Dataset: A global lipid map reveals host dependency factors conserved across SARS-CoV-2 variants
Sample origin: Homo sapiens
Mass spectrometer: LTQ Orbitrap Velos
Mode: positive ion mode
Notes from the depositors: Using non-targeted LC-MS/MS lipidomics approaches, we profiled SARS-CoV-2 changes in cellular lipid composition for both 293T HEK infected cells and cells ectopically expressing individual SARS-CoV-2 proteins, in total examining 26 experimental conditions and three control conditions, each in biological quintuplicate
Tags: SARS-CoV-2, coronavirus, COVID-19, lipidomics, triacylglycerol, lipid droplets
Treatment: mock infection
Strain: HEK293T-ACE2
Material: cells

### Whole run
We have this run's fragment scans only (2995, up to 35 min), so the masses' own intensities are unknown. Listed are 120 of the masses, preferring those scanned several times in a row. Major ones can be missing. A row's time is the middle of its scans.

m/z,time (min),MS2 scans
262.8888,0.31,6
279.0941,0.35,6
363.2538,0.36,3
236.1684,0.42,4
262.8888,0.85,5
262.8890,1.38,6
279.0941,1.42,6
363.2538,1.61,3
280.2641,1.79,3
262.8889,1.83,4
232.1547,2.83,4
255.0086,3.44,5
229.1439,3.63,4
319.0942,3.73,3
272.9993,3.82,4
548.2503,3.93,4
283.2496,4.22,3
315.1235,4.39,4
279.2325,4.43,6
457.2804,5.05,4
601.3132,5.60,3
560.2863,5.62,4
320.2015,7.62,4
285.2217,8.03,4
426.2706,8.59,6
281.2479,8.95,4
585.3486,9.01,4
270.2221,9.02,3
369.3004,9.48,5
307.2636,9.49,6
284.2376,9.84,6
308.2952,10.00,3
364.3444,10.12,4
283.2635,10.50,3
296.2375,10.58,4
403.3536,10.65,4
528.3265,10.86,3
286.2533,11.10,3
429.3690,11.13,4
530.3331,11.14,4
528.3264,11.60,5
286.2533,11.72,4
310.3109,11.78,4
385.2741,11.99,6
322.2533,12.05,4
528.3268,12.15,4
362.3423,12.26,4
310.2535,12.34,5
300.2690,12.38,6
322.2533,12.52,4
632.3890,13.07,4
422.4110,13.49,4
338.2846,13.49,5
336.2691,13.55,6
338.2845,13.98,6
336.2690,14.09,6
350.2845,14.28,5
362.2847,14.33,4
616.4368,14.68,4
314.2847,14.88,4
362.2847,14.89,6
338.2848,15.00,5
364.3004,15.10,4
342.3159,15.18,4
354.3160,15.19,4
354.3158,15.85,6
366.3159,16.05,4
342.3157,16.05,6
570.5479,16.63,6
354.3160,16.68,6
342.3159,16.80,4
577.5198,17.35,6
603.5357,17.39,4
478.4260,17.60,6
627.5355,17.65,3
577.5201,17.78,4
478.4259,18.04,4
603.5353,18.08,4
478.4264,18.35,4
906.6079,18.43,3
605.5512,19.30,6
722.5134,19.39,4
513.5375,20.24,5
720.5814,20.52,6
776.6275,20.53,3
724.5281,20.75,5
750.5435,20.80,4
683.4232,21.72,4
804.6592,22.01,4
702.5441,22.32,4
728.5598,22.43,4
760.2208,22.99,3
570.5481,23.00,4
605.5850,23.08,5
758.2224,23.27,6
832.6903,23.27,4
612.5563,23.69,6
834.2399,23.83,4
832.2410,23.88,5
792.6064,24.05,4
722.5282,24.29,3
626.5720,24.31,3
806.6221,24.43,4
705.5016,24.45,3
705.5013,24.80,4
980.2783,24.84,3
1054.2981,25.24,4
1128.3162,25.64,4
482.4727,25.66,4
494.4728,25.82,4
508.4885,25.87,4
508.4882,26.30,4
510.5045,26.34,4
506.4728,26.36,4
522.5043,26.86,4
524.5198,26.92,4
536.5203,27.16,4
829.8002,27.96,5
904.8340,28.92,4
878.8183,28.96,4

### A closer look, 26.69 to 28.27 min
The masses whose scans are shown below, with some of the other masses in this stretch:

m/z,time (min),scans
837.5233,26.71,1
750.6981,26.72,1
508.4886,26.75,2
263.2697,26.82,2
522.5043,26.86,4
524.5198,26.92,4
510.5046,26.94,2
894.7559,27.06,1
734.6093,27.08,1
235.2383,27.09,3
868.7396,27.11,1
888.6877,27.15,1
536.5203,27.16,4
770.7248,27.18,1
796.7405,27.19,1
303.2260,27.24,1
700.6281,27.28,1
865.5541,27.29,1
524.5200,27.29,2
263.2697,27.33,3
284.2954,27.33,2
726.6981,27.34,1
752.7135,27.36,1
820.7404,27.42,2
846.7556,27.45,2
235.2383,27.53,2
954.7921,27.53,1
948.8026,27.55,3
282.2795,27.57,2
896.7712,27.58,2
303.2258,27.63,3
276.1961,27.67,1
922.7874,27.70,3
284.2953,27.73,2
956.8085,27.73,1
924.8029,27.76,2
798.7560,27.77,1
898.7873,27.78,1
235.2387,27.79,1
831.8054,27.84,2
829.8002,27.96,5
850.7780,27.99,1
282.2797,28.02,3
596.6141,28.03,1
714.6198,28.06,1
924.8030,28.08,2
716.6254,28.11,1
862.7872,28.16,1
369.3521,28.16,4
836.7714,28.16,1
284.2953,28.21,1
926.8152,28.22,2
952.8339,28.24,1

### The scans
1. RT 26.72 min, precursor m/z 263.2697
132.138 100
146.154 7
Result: Ion formula probably C14H35N2O2+.

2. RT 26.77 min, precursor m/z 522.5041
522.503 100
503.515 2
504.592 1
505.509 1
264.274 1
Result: Reads as inorganic or metal-containing ion.

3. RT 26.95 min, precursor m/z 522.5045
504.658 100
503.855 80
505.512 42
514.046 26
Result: Reads as inorganic or metal-containing ion.

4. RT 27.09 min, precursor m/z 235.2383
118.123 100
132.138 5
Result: Ion formula probably C12H31N2O2+.

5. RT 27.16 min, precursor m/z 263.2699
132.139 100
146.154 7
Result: Ion formula probably C14H35N2O2+. A better scan would help confirm this.

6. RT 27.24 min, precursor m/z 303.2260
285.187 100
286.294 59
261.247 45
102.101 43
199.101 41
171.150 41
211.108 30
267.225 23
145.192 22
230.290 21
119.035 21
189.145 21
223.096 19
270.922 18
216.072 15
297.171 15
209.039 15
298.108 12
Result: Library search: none. No formula scored well.

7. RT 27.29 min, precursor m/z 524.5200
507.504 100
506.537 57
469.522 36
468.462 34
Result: Reads as inorganic or metal-containing ion.

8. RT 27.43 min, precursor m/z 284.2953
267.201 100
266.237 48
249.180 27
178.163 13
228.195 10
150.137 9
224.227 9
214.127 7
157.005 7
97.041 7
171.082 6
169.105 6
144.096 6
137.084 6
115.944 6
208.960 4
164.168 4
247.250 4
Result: Ion formula probably C18H38NO+. Much of the strong signal is not assigned to this ion.

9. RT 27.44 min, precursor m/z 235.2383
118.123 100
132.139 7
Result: Ion formula probably C12H31N2O2+.

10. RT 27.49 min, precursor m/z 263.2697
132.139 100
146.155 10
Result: Ion formula probably C14H35N2O2+.

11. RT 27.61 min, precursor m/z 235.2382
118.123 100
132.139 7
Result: Ion formula probably C12H31N2O2+.

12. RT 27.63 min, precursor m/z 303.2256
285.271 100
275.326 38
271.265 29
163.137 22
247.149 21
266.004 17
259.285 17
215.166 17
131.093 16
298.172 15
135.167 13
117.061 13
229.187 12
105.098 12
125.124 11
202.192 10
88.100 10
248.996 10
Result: Ion formula probably C13H32N2NaO4+. Another ion of the same compound would help confirm this. Much of the strong signal is not assigned to this ion.

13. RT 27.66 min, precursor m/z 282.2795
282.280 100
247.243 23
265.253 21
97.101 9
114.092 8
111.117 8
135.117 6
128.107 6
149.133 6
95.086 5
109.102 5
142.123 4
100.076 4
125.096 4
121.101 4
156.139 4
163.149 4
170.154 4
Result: C18H35NO, seen as [M+H]+: FA 18:1 amide. The chain is known only by its carbons and double bonds. Class: fatty acid amide.

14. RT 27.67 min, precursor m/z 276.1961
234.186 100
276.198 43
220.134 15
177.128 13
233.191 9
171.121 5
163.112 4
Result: The ion is C17H26NO2+.

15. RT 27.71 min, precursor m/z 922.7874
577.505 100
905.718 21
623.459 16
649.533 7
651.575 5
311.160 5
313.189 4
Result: The ion is C59H104NO6+.

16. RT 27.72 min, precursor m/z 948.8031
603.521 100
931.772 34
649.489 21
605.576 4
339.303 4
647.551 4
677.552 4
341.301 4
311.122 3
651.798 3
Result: The ion is C61H106NO6+.

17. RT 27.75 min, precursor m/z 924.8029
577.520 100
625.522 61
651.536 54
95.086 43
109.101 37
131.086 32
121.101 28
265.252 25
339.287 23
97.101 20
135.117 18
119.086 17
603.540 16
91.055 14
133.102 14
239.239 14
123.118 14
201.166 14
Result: triacylglycerol; TG 56:6; C59H102O6; [M+NH4]+. Sum composition; the individual chains are not resolved.

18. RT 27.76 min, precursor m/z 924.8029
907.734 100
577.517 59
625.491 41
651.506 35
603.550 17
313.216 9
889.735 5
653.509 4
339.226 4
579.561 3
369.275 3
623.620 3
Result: The ion is C59H106NO6+. A better scan would help confirm this. Much of the strong signal is not assigned to this ion.

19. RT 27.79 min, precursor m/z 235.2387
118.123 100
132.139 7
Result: The ion is C12H31N2O2+. A better scan would help confirm this.

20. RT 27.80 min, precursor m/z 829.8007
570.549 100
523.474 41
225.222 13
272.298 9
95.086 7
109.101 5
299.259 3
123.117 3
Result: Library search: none. No formula scored well. By mass alone: 109.101 C8H13+, 95.086 C7H11+.

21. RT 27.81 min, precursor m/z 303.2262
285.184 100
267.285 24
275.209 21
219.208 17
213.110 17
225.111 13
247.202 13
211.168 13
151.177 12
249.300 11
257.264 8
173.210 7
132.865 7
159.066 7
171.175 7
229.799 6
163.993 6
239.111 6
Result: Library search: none. No formula scored well. By mass alone: 171.175 C11H23O+.

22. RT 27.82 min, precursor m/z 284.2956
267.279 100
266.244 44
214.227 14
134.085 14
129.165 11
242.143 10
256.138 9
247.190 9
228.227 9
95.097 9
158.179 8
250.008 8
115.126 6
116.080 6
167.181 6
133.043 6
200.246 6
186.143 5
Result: Ion formula probably C18H38NO+. Much of the strong signal is not assigned to this ion.

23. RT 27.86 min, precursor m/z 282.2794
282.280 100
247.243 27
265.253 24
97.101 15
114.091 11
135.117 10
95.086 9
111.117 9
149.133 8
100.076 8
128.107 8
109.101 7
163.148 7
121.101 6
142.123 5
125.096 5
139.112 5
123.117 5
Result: [M+H]+ of FA 18:1 amide, C18H35NO; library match, given at the level the spectrum supports. Class: fatty acid amide.

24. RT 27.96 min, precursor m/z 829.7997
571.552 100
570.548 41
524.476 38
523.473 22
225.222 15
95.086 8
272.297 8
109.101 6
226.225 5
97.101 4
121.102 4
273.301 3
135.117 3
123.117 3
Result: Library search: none. No formula scored well. By mass alone: 109.101 C8H13+, 95.086 C7H11+.

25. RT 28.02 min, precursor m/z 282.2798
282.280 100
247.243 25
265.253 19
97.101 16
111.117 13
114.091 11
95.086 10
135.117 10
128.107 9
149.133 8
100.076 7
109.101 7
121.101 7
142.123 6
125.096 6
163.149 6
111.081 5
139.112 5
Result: [M+H]+ of FA 18:1 amide, C18H35NO; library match, given at the level the spectrum supports. Class: fatty acid amide.

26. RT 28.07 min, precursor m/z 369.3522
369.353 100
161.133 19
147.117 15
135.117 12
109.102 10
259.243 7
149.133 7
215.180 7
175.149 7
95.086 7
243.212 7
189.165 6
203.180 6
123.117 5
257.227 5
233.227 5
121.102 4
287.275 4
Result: The ion is C27H45+. Class: Steroids and steroid derivatives.

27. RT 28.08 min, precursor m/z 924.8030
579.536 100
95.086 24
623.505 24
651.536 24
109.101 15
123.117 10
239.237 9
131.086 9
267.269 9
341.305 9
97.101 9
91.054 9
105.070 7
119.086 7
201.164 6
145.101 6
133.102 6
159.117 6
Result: triacylglycerol; TG 56:6; C59H102O6; [M+NH4]+.

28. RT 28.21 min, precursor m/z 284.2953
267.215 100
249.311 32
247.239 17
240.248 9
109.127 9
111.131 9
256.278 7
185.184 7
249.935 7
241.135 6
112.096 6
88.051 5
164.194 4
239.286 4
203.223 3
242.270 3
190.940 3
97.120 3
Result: Ion formula probably C18H38NO+. Much of the strong signal is not assigned to this ion.

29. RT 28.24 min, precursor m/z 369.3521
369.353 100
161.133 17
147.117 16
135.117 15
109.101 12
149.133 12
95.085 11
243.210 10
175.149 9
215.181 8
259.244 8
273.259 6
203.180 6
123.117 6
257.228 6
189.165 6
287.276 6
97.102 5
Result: The ion is C27H45+. Class: Steroids and steroid derivatives.

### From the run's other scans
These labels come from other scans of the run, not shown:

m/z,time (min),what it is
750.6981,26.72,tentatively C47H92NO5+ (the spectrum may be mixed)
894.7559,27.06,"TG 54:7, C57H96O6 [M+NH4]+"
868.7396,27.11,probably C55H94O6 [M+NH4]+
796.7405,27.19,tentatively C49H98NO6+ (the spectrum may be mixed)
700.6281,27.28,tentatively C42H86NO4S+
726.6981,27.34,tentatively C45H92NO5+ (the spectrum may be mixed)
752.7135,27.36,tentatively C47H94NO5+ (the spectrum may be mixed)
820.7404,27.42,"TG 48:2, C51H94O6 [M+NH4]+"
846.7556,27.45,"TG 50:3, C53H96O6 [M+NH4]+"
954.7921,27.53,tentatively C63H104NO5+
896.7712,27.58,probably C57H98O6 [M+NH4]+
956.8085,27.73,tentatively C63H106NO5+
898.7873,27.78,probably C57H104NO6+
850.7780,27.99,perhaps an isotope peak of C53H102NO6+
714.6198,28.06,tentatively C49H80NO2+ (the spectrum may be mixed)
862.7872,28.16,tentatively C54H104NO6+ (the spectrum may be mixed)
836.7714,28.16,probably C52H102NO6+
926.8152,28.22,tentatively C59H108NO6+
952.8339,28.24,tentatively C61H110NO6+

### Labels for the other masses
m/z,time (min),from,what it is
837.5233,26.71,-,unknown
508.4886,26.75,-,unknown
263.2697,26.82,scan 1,tentatively C14H35N2O2+
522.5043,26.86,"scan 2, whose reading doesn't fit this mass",unknown
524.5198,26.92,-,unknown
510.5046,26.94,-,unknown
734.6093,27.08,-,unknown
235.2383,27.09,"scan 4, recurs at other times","tentatively C12H31N2O2+ (perhaps background, or a peak's tail)"
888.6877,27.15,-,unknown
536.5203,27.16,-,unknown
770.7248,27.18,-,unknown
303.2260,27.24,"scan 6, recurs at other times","unknown (perhaps background, or a peak's tail)"
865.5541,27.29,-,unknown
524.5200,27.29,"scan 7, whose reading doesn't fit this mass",unknown
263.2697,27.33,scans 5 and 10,tentatively C14H35N2O2+
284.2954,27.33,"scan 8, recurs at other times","tentatively C18H38NO+ (the spectrum may be mixed) (perhaps background, or a peak's tail)"
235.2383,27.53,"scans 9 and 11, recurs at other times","tentatively C12H31N2O2+ (perhaps background, or a peak's tail)"
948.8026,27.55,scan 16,probably C61H106NO6+
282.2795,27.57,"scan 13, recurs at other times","putatively FA 18:1 amide, C18H35NO [M+H]+, usually a lab contaminant (perhaps background, or a peak's tail)"
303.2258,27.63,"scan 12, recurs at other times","tentatively C13H32N2NaO4+ (the spectrum may be mixed) (perhaps background, or a peak's tail)"
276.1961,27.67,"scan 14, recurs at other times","C17H26NO2+ (perhaps background, or a peak's tail)"
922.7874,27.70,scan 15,probably C59H104NO6+
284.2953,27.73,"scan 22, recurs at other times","tentatively C18H38NO+ (the spectrum may be mixed) (perhaps background, or a peak's tail)"
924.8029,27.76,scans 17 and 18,"TG 56:6, C59H102O6 [M+NH4]+"
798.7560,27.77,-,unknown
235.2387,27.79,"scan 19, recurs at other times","probably C12H31N2O2+ (perhaps background, or a peak's tail)"
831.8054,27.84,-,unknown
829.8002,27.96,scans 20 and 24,unknown
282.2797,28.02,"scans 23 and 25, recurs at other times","putatively FA 18:1 amide, C18H35NO [M+H]+, usually a lab contaminant (perhaps background, or a peak's tail)"
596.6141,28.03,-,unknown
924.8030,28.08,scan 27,"TG 56:6, C59H102O6 [M+NH4]+"
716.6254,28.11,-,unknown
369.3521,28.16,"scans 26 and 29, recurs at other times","C27H45+ (perhaps background, or a peak's tail)"
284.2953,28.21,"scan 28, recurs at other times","tentatively C18H38NO+ (the spectrum may be mixed) (perhaps background, or a peak's tail)"